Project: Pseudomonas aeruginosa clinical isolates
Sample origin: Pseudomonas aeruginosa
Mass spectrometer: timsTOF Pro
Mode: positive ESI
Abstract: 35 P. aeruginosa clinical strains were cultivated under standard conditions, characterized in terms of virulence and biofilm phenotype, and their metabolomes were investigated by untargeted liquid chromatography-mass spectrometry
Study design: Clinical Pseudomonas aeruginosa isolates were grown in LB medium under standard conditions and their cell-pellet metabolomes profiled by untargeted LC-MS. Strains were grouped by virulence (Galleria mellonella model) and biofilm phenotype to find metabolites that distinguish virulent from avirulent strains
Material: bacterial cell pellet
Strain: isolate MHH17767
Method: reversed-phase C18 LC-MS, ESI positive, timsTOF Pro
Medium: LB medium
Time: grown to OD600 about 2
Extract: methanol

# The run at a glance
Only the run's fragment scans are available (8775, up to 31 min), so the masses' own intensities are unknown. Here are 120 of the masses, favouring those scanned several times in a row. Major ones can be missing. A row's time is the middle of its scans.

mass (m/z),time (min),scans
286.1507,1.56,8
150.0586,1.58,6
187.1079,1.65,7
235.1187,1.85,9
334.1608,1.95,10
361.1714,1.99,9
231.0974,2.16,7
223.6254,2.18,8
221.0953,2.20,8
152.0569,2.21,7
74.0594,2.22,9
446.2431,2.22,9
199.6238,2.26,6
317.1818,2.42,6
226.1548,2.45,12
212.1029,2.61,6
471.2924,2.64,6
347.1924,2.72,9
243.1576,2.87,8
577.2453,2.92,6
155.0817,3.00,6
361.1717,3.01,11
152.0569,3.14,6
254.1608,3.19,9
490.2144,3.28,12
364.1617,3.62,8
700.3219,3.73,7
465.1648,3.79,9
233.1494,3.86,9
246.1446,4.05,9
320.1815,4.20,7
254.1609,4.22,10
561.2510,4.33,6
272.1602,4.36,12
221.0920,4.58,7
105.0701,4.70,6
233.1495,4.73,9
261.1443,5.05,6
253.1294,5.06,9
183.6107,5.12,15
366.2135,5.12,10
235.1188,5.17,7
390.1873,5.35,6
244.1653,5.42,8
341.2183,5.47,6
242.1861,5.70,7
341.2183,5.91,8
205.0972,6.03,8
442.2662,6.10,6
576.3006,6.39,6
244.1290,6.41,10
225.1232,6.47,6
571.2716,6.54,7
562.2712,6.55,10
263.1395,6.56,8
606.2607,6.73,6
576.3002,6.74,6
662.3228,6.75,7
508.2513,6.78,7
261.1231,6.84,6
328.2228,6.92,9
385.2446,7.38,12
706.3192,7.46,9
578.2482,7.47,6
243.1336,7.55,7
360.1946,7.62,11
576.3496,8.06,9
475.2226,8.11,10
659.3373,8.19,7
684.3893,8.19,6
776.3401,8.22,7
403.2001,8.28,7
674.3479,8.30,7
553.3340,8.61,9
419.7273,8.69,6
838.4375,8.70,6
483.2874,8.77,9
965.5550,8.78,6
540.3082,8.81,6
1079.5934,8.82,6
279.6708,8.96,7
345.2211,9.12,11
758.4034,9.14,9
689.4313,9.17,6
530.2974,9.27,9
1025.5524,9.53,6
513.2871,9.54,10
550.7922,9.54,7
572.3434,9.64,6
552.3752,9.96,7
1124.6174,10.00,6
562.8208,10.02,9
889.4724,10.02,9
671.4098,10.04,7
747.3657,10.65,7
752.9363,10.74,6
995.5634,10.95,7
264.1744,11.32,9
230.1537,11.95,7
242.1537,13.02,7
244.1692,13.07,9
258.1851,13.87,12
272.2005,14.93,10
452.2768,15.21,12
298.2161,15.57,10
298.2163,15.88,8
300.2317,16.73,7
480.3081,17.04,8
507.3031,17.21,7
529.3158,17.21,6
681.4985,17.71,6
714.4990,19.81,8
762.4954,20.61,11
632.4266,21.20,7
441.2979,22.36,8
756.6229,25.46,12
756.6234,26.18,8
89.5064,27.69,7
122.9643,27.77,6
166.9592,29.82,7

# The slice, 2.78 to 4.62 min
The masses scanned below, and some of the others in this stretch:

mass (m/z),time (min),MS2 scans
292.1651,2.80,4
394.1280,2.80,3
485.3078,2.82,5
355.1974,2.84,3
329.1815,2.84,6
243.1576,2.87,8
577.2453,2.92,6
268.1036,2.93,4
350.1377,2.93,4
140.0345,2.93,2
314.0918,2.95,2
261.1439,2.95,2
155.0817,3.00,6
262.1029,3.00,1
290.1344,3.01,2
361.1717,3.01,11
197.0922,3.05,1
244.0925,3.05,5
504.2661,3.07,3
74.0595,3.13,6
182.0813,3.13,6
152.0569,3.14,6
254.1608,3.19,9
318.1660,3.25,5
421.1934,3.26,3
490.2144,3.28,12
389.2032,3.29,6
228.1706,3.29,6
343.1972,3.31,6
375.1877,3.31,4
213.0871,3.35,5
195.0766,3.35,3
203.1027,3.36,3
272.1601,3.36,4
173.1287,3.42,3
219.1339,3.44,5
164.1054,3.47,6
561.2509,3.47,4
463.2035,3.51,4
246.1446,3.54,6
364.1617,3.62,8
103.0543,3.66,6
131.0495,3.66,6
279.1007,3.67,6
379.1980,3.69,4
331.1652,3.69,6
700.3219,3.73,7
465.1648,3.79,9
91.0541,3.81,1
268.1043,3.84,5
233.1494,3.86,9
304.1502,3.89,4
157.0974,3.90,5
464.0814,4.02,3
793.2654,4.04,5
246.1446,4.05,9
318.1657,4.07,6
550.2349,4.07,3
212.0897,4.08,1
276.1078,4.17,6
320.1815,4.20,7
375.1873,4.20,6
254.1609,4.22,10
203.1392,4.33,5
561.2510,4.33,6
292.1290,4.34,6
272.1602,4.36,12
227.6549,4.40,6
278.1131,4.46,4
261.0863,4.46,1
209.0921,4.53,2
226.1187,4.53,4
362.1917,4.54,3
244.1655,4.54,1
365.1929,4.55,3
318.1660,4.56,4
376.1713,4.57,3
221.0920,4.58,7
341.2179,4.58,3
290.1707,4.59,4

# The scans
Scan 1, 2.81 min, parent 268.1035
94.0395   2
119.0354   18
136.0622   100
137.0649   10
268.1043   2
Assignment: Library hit: Adenosine; C10H13N5O4; [M+H]+; Nc1ncnc2c1ncn2C1OC(CO)C(O)C1O. Regioisomers cannot be ruled out by MS2. Class: Nucleosides, nucleotides, and analogues > Purine nucleosides.
Peaks: 268.1043 C10H14N5O4+ (precursor); 136.0622 C5H6N5+ protonated adenine; 119.0354 C5H3N4+ loss of C5H11NO4; 94.0395 C4H4N3+ loss of C6H10N2O4

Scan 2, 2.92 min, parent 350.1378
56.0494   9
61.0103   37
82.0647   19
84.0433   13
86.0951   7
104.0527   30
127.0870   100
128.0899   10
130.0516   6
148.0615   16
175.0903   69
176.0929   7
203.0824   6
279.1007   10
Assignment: C13H24N3O6S+; most likely C13H23N3O6S as [M+H]+. No structure assigned. Likely class: Polypeptides.
Possible structures for C13H23N3O6S [M+H]+ (probability): Ala-Met-Glu, CSCCC(NC(=O)C(C)N)C(=O)NC(CCC(=O)O)C(=O)O 0.44; not listed 0.56
Peaks: 279.1007 C10H19N2O5S+ loss of C3H5NO; 203.0824 C11H11N2O2+; 175.0903 C7H15N2OS+ loss of C6H9NO5; 148.0615 C5H10NO4+; 127.0870 C6H11N2O+; 104.0527 C4H10NS+; 82.0647 C5H8N+; 61.0103 C2H5S+; 56.0494 C3H6N+

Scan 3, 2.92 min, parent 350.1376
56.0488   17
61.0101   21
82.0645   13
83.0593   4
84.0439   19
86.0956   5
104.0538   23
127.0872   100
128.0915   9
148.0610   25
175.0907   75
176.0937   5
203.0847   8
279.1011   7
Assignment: C13H24N3O6S+; most likely C13H23N3O6S as [M+H]+. No structure assigned. Likely class: Polypeptides.
Possible structures for C13H23N3O6S [M+H]+ (probability): Ala-Met-Glu, CSCCC(NC(=O)C(C)N)C(=O)NC(CCC(=O)O)C(=O)O 0.44; not listed 0.56
Peaks: 279.1011 C10H19N2O5S+ loss of C3H5NO; 203.0847 C8H15N2O2S+ loss of C5H9NO4; 175.0907 C7H15N2OS+ loss of C6H9NO5; 148.0610 C5H10NO4+; 127.0872 C6H11N2O+; 104.0538 C4H10NS+; 86.0956 C5H12N+; 84.0439 C4H6NO+; 82.0645 C5H8N+; 61.0101 C2H5S+; 56.0488 C3H6N+

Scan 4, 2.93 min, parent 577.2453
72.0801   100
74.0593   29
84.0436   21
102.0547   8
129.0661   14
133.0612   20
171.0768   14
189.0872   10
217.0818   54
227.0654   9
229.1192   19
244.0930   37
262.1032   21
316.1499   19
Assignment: C22H37N6O12+; most likely C22H36N6O12 as [M+H]+. No structure assigned. Likely class: Carboxylic acids and derivatives.
Possible structures for C22H36N6O12 [M+H]+ (probability): CC(C)C(NC(=O)C(CC(=O)O)NC(=O)C(N)C(C)O)C(=O)NC(CCC(=O)O)C(=O)NC(CC(N)=O)C(=O)O (in silico) 0.10; not listed 0.90
Peaks: 316.1499 C13H22N3O6+; 262.1032 C9H16N3O6+; 244.0930 C9H14N3O5+; 217.0818 C8H13N2O5+; 189.0872 C7H13N2O4+; 171.0768 C7H11N2O3+; 133.0612 C4H9N2O3+; 129.0661 C5H9N2O2+; 102.0547 C4H8NO2+; 84.0436 C4H6NO+; 74.0593 C3H8NO+; 72.0801 C4H10N+

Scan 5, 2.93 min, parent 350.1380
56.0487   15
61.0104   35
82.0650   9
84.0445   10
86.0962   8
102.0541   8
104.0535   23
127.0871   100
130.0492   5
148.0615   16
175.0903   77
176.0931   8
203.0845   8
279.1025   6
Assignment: C13H24N3O6S+; most likely C13H23N3O6S as [M+H]+. No structure assigned. Likely class: Polypeptides.
Possible structures for C13H23N3O6S [M+H]+ (probability): Ala-Met-Glu, CSCCC(NC(=O)C(C)N)C(=O)NC(CCC(=O)O)C(=O)O 0.44; not listed 0.56
Peaks: 279.1025 C10H19N2O5S+ loss of C3H5NO; 203.0845 C8H15N2O2S+ loss of C5H9NO4; 175.0903 C7H15N2OS+ loss of C6H9NO5; 148.0615 C5H10NO4+; 130.0492 C5H8NO3+; 127.0871 C6H11N2O+; 104.0535 C4H10NS+; 102.0541 C4H8NO2+; 86.0962 C5H12N+; 84.0445 C4H6NO+; 82.0650 C5H8N+; 61.0104 C2H5S+; 56.0487 C3H6N+

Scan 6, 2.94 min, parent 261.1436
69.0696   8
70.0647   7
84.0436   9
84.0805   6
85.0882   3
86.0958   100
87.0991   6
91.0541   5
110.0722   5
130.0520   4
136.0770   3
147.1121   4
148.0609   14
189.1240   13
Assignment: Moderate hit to Leu-Glu, C(N)(CC(C)C)C(=O)NC(CCC(=O)O)C(=O)O; C11H20N2O5 as [M+H]+. The formula is firmer than the structure.
Peaks: 148.0609 C5H10NO4+ loss of C6H11NO; 147.1121 C6H15N2O2+ loss of C5H6O3; 86.0958 C5H12N+ loss of C6H9NO5; 84.0805 C5H10N+ loss of C6H11NO5; 84.0436 C4H6NO+ loss of C7H15NO4; 70.0647 C4H8N+ loss of C7H13NO5; 69.0696 C5H9+ loss of C6H12N2O5

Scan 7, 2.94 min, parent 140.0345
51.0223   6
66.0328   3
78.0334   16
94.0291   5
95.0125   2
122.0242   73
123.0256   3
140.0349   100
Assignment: [M+H]+ of 6-hydroxynicotinate (C6H5NO3); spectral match. O=C(O)c1ccc(O)nc1 Stereochemistry is not determined. Class: Organoheterocyclic compounds > Pyridines and derivatives.
Peaks: 140.0349 C6H6NO3+ (precursor); 122.0242 C6H4NO2+ loss of H2O; 95.0125 C5H3O2+ loss of CH3NO; 94.0291 C5H4NO+ loss of CH2O2; 78.0334 C5H4N+ loss of CH2O3; 51.0223 C4H3+ loss of C2H3NO3

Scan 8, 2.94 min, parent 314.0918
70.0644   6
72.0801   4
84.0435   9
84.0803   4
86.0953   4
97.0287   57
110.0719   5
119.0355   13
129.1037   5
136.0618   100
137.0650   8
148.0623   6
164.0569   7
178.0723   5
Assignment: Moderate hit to 5'-Deoxy-5'-(methylsulfinyl)adenosine, CS(=O)CC1OC(n2cnc3c(N)ncnc32)C(O)C1O; C11H15N5O4S as [M+H]+. The formula is firmer than the structure.
Peaks: 178.0723 C7H8N5O+ loss of C4H8O3S; 164.0569 C6H6N5O+ loss of C5H10O3S; 148.0623 C6H6N5+ loss of C5H10O4S; 136.0618 C5H6N5+ loss of C6H10O4S; 119.0355 C5H3N4+ loss of C6H13NO4S; 97.0287 C5H5O2+; 70.0644 C4H8N+

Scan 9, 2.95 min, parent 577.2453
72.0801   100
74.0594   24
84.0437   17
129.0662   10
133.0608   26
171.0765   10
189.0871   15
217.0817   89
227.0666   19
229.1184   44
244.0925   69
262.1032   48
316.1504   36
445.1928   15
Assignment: C22H37N6O12+; most likely C22H36N6O12 as [M+H]+. No structure assigned.
Possible structures for C22H36N6O12 [M+H]+ (probability): CC(C)C(NC(=O)C(CC(=O)O)NC(=O)C(N)C(C)O)C(=O)NC(CCC(=O)O)C(=O)NC(CC(N)=O)C(=O)O (in silico) 0.10; not listed 0.90
Peaks: 445.1928 C18H29N4O9+ loss of C4H8N2O3; 316.1504 C13H22N3O6+; 262.1032 C9H16N3O6+; 244.0925 C9H14N3O5+; 229.1184 C10H17N2O4+; 217.0817 C8H13N2O5+; 189.0871 C7H13N2O4+; 171.0765 C7H11N2O3+; 133.0608 C4H9N2O3+; 129.0662 C5H9N2O2+; 84.0437 C4H6NO+; 74.0594 C3H8NO+; 72.0801 C4H10N+

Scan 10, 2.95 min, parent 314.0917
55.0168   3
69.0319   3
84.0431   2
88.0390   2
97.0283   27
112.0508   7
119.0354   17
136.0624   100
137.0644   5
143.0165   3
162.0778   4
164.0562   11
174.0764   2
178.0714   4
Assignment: C11H15N5O4S, [M+H]+: 5'-Deoxy-5'-(methylsulfinyl)adenosine or an isomer (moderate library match). CS(=O)CC1OC(n2cnc3c(N)ncnc32)C(O)C1O.
Peaks: 164.0562 C6H6N5O+ loss of C5H10O3S; 162.0778 C7H8N5+ loss of C4H8O4S; 143.0165 C6H7O2S+ loss of C5H9N5O2; 136.0624 C5H6N5+ loss of C6H10O4S; 119.0354 C5H3N4+ loss of C6H13NO4S; 97.0283 C5H5O2+

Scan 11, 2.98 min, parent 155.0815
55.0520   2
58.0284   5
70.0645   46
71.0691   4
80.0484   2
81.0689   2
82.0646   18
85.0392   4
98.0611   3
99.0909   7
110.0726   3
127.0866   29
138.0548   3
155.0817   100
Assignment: Ion formula C7H11N2O2+; adduct and structure open. Likely class: Carboxylic acids and derivatives. Possibly formed in the source.
Peaks: 155.0817 C7H11N2O2+ (precursor); 138.0548 C7H8NO2+ loss of NH3; 127.0866 C6H11N2O+ loss of CO; 99.0909 C5H11N2+ loss of C2O2; 98.0611 C5H8NO+ loss of C2H3NO; 85.0392 C3H5N2O+ loss of C4H6O; 82.0646 C5H8N+ loss of C2H3NO2; 70.0645 C4H8N+ loss of C3H3NO2; 58.0284 C2H4NO+ loss of C5H7NO

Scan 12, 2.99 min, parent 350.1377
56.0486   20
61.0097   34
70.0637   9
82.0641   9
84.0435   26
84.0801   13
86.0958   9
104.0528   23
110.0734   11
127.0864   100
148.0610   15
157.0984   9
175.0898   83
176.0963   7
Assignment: C13H24N3O6S+; most likely C13H23N3O6S as [M+H]+. No structure assigned.
Possible structures for C13H23N3O6S [M+H]+ (probability): Ala-Met-Glu, CSCCC(NC(=O)C(C)N)C(=O)NC(CCC(=O)O)C(=O)O 0.44; not listed 0.56
Peaks: 175.0898 C7H15N2OS+ loss of C6H9NO5; 148.0610 C5H10NO4+; 127.0864 C6H11N2O+; 104.0528 C4H10NS+; 86.0958 C5H12N+; 84.0801 C5H10N+; 84.0435 C4H6NO+; 56.0486 C3H6N+

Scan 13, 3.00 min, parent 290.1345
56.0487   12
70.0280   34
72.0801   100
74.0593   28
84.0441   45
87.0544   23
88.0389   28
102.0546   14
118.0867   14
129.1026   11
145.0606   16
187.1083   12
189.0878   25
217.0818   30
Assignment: C11H20N3O6+; most likely C11H19N3O6 as [M+H]+. No structure assigned.
Peaks: 217.0818 C8H13N2O5+ loss of C3H7NO; 189.0878 C7H13N2O4+ loss of C4H7NO2; 187.1083 C8H15N2O3+ loss of C3H5NO3; 145.0606 C5H9N2O3+ loss of C6H11NO3; 129.1026 C6H13N2O+ loss of C5H7NO5; 118.0867 C5H12NO2+ loss of C6H8N2O4; 102.0546 C4H8NO2+ loss of C7H12N2O4; 88.0389 C3H6NO2+; 87.0544 C3H7N2O+; 84.0441 C4H6NO+; 74.0593 C3H8NO+; 72.0801 C4H10N+; 70.0280 C3H4NO+; 56.0487 C3H6N+

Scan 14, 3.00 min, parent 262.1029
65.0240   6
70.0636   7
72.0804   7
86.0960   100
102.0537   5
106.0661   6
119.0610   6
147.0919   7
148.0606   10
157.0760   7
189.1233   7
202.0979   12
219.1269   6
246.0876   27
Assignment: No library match. Ranked ion formulas (unconfirmed): C9H16N3O6+, score 0.21. Low-mass fragments fit 147.0919 C9H11N2+, 106.0661 C7H8N+, 86.0960 C5H12N+, 72.0804 C4H10N+.

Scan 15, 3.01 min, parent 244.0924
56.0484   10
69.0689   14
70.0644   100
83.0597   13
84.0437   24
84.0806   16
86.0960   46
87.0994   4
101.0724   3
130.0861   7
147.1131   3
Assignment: Ion formula probably C9H14N3O5+. Possibly formed in the source.
Peaks: 130.0861 C6H12NO2+ loss of C3H2N2O3; 86.0960 C5H12N+ loss of C4H2N2O5; 84.0806 C5H10N+ loss of C4H4N2O5; 84.0437 C4H6NO+ loss of C5H8N2O4; 83.0597 C4H7N2+ loss of C5H7NO5; 70.0644 C4H8N+ loss of C5H6N2O5

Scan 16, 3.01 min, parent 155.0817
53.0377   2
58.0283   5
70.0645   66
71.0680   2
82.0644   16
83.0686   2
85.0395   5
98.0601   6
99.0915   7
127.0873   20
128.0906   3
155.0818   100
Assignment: Ion formula C7H11N2O2+; adduct and structure open. Likely class: Carboxylic acids and derivatives. Possibly formed in the source.
Peaks: 155.0818 C7H11N2O2+ (precursor); 127.0873 C6H11N2O+ loss of CO; 99.0915 C5H11N2+ loss of C2O2; 98.0601 C5H8NO+ loss of C2H3NO; 85.0395 C3H5N2O+ loss of C4H6O; 82.0644 C5H8N+ loss of C2H3NO2; 70.0645 C4H8N+ loss of C3H3NO2; 58.0283 C2H4NO+ loss of C5H7NO

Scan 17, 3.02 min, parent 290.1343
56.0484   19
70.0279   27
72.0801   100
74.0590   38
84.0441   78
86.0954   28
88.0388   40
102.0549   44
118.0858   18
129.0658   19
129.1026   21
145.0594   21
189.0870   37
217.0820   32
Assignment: C11H20N3O6+; most likely C11H19N3O6 as [M+H]+. No structure assigned.
Peaks: 217.0820 C8H13N2O5+ loss of C3H7NO; 189.0870 C7H13N2O4+ loss of C4H7NO2; 129.1026 C6H13N2O+ loss of C5H7NO5; 129.0658 C5H9N2O2+ loss of C6H11NO4; 118.0858 C5H12NO2+ loss of C6H8N2O4; 102.0549 C4H8NO2+ loss of C7H12N2O4; 88.0388 C3H6NO2+; 84.0441 C4H6NO+; 72.0801 C4H10N+; 70.0279 C3H4NO+

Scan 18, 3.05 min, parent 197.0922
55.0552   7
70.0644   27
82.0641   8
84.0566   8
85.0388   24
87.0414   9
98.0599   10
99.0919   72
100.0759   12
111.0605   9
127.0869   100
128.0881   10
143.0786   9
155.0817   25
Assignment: Ion formula C9H13N2O3+; adduct and structure open.
Peaks: 155.0817 C7H11N2O2+ loss of C2H2O; 127.0869 C6H11N2O+ loss of C3H2O2; 100.0759 C5H10NO+ loss of C4H3NO2; 99.0919 C5H11N2+ loss of C4H2O3; 98.0599 C5H8NO+ loss of C4H5NO2; 85.0388 C3H5N2O+ loss of C6H8O2; 70.0644 C4H8N+ loss of C5H5NO3; 55.0552 C4H7+ loss of C5H6N2O3

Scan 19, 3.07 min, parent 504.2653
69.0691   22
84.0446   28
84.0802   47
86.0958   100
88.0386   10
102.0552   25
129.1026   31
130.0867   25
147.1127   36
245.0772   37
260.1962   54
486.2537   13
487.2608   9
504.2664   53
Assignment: C21H38N5O9+; most likely C21H37N5O9 as [M+H]+. No structure assigned. Likely class: Polypeptides.
Possible structures for C21H37N5O9 [M+H]+ (probability): CCC(C)C(NC(=O)C(CC(=O)O)NC(=O)C(N)CCC(=O)O)C(=O)NC(CCCCN)C(=O)O (in silico) 0.15; not listed 0.85
Peaks: 504.2664 C21H38N5O9+ (precursor); 486.2537 C21H36N5O8+ loss of H2O; 260.1962 C12H26N3O3+; 245.0772 C9H13N2O6+; 147.1127 C6H15N2O2+; 130.0867 C6H12NO2+; 129.1026 C6H13N2O+; 102.0552 C4H8NO2+; 88.0386 C3H6NO2+; 86.0958 C5H12N+; 84.0802 C5H10N+; 84.0446 C4H6NO+; 69.0691 C5H9+

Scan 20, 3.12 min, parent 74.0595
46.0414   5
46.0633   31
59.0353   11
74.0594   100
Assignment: Ion formula C3H8NO+; adduct and structure open. This scan alone may not settle the call.

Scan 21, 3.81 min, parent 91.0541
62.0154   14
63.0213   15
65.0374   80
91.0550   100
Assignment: Ion formula C7H7+; adduct and structure open. This scan alone may not settle the call.

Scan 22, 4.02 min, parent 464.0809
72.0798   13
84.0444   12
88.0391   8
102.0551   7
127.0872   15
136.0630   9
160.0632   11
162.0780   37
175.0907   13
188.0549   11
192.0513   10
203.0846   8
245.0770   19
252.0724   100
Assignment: [M+H]+ of C14H18N5O11P, probably N(6)-(1,2-dicarboxyethyl)-AMP, O=C(O)CC(Nc1ncnc2c1ncn2C1OC(COP(=O)(O)O)C(O)C1O)C(=O)O. Likely class: Purine nucleotides.
Possible structures for C14H18N5O11P [M+H]+ (probability): N(6)-(1,2-dicarboxyethyl)-AMP, O=C(O)CC(Nc1ncnc2c1ncn2C1OC(COP(=O)(O)O)C(O)C1O)C(=O)O 0.87; not listed 0.13
Peaks: 245.0770 C9H13N2O6+; 162.0780 C7H8N5+; 127.0872 C6H11N2O+; 102.0551 C4H8NO2+; 88.0391 C3H6NO2+; 84.0444 C4H6NO+

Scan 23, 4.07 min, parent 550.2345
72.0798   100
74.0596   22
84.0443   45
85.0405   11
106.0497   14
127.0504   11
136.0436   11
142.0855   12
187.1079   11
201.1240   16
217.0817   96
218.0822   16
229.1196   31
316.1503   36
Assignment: C21H36N5O12+; most likely C21H35N5O12 as [M+H]+. No structure assigned. Likely class: Carboxylic acids and derivatives.
Possible structures for C21H35N5O12 [M+H]+ (probability): CC(C)C(NC(=O)C(CC(=O)O)NC(=O)C(N)C(C)O)C(=O)NC(CCC(=O)O)C(=O)NC(CO)C(=O)O (in silico) 0.13; not listed 0.87
Peaks: 316.1503 C13H22N3O6+; 229.1196 C10H17N2O4+; 217.0817 C8H13N2O5+; 201.1240 C9H17N2O3+; 187.1079 C8H15N2O3+; 127.0504 C5H7N2O2+; 106.0497 C3H8NO3+; 85.0405 C3H5N2O+; 84.0443 C4H6NO+; 74.0596 C3H8NO+

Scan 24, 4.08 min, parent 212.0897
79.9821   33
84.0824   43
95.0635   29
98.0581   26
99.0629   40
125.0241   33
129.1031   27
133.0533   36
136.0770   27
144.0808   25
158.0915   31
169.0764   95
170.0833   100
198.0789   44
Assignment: Ion formula C8H15NNaO4+; adduct and structure open. Another ion of the same compound would help confirm this. Much of the strong signal is not assigned to this ion.

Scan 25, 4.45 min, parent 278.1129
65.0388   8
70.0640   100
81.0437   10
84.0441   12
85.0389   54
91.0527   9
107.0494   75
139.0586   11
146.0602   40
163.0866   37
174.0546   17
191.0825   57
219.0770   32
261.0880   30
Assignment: C13H16N3O4+; most likely C13H15N3O4 as [M+H]+. No structure assigned.
Possible structures (probability): NC(=O)CC1NC(=O)C(Cc2ccc(O)cc2)NC1=O as [M+H]+ (in silico) 0.15; CC(=O)N1CC(=O)NC(=Cc2ccc(O)cc2)C1=O as [M+NH4]+ 0.06; not listed 0.79
Peaks: 261.0880 C13H13N2O4+ loss of NH3; 219.0770 C11H11N2O3+ loss of C2H5NO; 191.0825 C10H11N2O2+ loss of C3H5NO2; 174.0546 C10H8NO2+ loss of C3H8N2O2; 163.0866 C9H11N2O+ loss of C4H5NO3; 146.0602 C9H8NO+ loss of C4H8N2O3; 107.0494 C7H7O+ loss of C6H9N3O3; 85.0389 C3H5N2O+ loss of C10H11NO3; 84.0441 C4H6NO+ loss of C9H10N2O3; 65.0388 C5H5+

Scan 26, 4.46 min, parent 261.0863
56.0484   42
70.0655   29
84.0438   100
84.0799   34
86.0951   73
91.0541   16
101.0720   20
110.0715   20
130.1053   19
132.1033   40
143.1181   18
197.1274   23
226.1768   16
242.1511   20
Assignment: Appears at about the same time as scan 25, and together they fit one molecule, C13H15N3O4, as [M+H]+ there and [M+H-NH3]+ here. So this ion is probably C13H13N2O4+.

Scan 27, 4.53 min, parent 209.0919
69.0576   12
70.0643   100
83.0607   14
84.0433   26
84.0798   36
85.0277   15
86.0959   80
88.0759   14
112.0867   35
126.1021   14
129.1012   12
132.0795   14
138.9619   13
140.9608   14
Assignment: Ion formula probably C10H13N2O3+. This scan alone may not settle the call.

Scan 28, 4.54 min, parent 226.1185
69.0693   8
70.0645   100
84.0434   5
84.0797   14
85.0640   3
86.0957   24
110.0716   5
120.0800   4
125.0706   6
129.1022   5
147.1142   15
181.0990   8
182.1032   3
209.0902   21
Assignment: Ion formula probably C10H16N3O3+. Likely class: Carboxylic acids and derivatives.
Possible structures for C10H15N3O3 [M+H]+ (probability): 5-oxo-N-(pyrrolidine-2-carbonyl)pyrrolidine-2-carboxamide, O=C1CCC(C(=O)NC(=O)C2CCCN2)N1 0.24; not listed 0.76
Peaks: 129.1022 C6H13N2O+ loss of C4H3NO2; 125.0706 C6H9N2O+ loss of C4H7NO2; 120.0800 C8H10N+ loss of C2H6N2O3; 110.0716 C5H8N3+ loss of C5H8O3; 86.0957 C5H12N+ loss of C5H4N2O3; 70.0645 C4H8N+ loss of C6H8N2O3; 69.0693 C5H9+ loss of C5H7N3O3

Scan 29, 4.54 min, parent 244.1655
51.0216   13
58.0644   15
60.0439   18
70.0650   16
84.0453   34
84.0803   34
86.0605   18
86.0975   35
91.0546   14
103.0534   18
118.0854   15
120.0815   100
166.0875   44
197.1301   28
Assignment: Ion formula probably C11H22N3O3+. This scan alone may not settle the call.
Peaks: 120.0815 C8H10N+; 103.0534 C8H7+; 91.0546 C7H7+; 86.0605 C4H8NO+ loss of C7H14N2O2; 84.0803 C5H10N+ loss of C6H12N2O3; 84.0453 C4H6NO+ loss of C7H16N2O2; 70.0650 C4H8N+ loss of C7H14N2O3; 60.0439 C2H6NO+ loss of C9H16N2O2; 58.0644 C3H8N+ loss of C8H14N2O3

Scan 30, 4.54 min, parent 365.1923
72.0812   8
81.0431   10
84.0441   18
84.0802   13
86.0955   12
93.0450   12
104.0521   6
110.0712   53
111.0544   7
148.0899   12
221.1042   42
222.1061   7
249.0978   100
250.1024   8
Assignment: Ion formula probably C16H25N6O4+.
Possible structures for C16H24N6O4 [M+H]+ (probability): CC(C)C(NC(=O)C(Cc1cnc[nH]1)NC(=O)C1CCC(=O)N1)C(N)=O 0.21; CCCC(NC(=O)C(Cc1cnc[nH]1)NC(=O)C1CCC(=O)N1)C(N)=O 0.08; NC(O)C1CCCN1C(=O)C(Cc1cnc[nH]1)NC(=O)C1CCC(=O)N1 0.08; NC(=O)CCCCNC(=O)C(Cc1cnc[nH]1)NC(=O)C1CCC(=O)N1 0.03; not listed 0.60
Peaks: 249.0978 C11H13N4O3+ loss of C5H12N2O; 221.1042 C10H13N4O2+ loss of C6H12N2O2; 110.0712 C5H8N3+; 93.0450 C5H5N2+; 84.0802 C5H10N+; 84.0441 C4H6NO+; 72.0812 C4H10N+

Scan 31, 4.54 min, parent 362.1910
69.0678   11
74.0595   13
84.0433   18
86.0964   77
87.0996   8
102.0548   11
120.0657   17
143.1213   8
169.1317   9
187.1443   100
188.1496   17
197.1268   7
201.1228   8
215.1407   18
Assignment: Tentatively Thr-Ile-Glu, CCC(C)C(NC(=O)C(N)C(C)O)C(=O)NC(CCC(=O)O)C(=O)O or a related isomer (C15H27N3O7, [M+H]+).
Possible structures for C15H27N3O7 [M+H]+ (probability): Thr-Ile-Glu, CCC(C)C(NC(=O)C(N)C(C)O)C(=O)NC(CCC(=O)O)C(=O)O 0.41; not listed 0.59
Peaks: 215.1407 C13H17N3+•; 201.1228 C9H17N2O3+ loss of C6H11NO4; 187.1443 C9H19N2O2+ loss of C6H9NO5; 120.0657 C4H10NO3+; 102.0548 C4H8NO2+; 86.0964 C5H12N+; 74.0595 C3H8NO+

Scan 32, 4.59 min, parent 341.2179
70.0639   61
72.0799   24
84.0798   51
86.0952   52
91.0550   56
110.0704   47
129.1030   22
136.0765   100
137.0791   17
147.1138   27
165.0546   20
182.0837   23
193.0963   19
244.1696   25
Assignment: C16H29N4O4+; most likely C16H28N4O4 as [M+H]+. No structure assigned. This scan alone may not settle the call.
Possible structures for C16H28N4O4 [M+H]+ (probability): Pro-Lys-Pro, NCCCCC(NC(=O)C1CCCN1)C(=O)N1CCCC1C(=O)O 0.25; prolylprolyllysine, NCCCCC(NC(=O)C1CCCN1C(=O)C1CCCN1)C(=O)O 0.25; Lys-Pro-Pro, NCCCCC(N)C(=O)N1CCCC1C(=O)N1CCCC1C(=O)O 0.06; not listed 0.44
Peaks: 244.1696 C14H20N4+•; 193.0963 C10H13N2O2+ loss of C6H16N2O2; 182.0837 C12H10N2+•; 165.0546 C9H9O3+ loss of C7H20N4O; 147.1138 C6H15N2O2+ loss of C10H14N2O2; 136.0765 C8H10NO+; 129.1030 C6H13N2O+; 110.0704 C5H8N3+; 91.0550 C7H7+; 72.0799 C4H10N+

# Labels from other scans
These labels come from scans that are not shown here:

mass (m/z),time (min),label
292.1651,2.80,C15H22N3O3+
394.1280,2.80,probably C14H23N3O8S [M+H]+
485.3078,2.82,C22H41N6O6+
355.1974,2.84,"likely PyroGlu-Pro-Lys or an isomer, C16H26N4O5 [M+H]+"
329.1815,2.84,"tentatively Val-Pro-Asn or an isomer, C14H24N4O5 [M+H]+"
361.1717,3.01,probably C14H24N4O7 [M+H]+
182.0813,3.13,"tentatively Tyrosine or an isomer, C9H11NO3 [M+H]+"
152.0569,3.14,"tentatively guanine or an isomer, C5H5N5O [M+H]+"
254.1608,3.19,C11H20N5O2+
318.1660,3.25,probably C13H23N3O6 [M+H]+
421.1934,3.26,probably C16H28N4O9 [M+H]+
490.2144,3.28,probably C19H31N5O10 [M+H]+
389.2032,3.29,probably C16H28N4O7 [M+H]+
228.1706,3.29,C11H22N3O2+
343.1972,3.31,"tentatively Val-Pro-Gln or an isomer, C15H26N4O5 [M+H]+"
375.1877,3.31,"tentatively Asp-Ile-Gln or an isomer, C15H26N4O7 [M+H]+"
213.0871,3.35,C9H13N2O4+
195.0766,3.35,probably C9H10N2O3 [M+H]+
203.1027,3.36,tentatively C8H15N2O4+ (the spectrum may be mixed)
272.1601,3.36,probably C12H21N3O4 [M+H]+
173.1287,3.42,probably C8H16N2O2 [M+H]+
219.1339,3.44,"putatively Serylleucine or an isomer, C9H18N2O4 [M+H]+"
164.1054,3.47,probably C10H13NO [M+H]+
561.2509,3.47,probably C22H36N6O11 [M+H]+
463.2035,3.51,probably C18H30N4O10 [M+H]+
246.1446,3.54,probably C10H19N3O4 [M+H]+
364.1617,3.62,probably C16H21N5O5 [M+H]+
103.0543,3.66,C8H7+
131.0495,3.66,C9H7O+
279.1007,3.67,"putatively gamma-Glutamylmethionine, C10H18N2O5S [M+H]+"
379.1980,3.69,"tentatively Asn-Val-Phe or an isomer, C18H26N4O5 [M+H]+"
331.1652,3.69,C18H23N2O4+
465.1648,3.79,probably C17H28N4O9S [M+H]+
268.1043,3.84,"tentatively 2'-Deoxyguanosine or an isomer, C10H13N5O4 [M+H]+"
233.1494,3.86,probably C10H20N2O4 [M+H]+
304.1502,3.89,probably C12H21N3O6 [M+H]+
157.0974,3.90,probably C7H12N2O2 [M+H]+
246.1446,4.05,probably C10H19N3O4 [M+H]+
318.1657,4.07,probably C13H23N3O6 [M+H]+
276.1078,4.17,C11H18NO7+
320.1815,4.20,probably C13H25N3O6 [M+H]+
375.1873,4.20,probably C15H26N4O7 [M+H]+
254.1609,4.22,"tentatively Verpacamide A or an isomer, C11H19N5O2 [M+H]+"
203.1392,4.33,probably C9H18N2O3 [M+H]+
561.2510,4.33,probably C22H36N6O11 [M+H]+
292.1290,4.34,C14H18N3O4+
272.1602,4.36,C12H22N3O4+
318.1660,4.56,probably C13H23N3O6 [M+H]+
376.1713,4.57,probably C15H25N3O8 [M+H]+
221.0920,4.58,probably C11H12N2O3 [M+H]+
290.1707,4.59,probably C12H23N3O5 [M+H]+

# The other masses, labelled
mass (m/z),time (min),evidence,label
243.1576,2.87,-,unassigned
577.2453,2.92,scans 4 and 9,probably C22H36N6O12 [M+H]+
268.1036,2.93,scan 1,"putatively Adenosine, C10H13N5O4 [M+H]+"
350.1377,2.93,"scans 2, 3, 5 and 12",probably C13H23N3O6S [M+H]+
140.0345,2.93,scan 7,"putatively 6-hydroxynicotinate, C6H5NO3 [M+H]+"
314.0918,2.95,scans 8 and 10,"tentatively 5'-Deoxy-5'-(methylsulfinyl)adenosine or an isomer, C11H15N5O4S [M+H]+"
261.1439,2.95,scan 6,"tentatively Leu-Glu or an isomer, C11H20N2O5 [M+H]+"
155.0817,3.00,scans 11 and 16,C7H11N2O2+
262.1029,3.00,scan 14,unassigned
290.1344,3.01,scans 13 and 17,probably C11H19N3O6 [M+H]+
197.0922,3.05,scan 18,C9H13N2O3+
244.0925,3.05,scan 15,tentatively C9H14N3O5+
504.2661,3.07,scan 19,probably C21H37N5O9 [M+H]+
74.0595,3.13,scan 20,probably C3H8NO+
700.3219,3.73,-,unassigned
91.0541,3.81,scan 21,probably C7H7+
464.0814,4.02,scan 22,"likely N(6)-(1,2-dicarboxyethyl)-AMP, C14H18N5O11P [M+H]+"
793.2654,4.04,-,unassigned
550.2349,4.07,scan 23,probably C21H35N5O12 [M+H]+
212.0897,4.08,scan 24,probably C8H15NNaO4+ (the spectrum may be mixed)
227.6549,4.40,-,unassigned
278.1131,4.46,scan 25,probably C13H15N3O4 [M+H]+
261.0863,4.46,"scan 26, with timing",probably [M+H-NH3]+ of the molecule that gives 278.1131 (C13H15N3O4)
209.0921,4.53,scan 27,tentatively C10H13N2O3+
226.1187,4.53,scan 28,tentatively C10H16N3O3+
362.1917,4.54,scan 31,"tentatively Thr-Ile-Glu or an isomer, C15H27N3O7 [M+H]+"
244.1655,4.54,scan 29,tentatively C11H22N3O3+
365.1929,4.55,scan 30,tentatively C16H25N6O4+
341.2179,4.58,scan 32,probably C16H28N4O4 [M+H]+

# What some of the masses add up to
- At 4.46 min, 2 masses probably come from one molecule, C13H15N3O4: 278.1131 [M+H]+ and 261.0863 [M+H-NH3]+.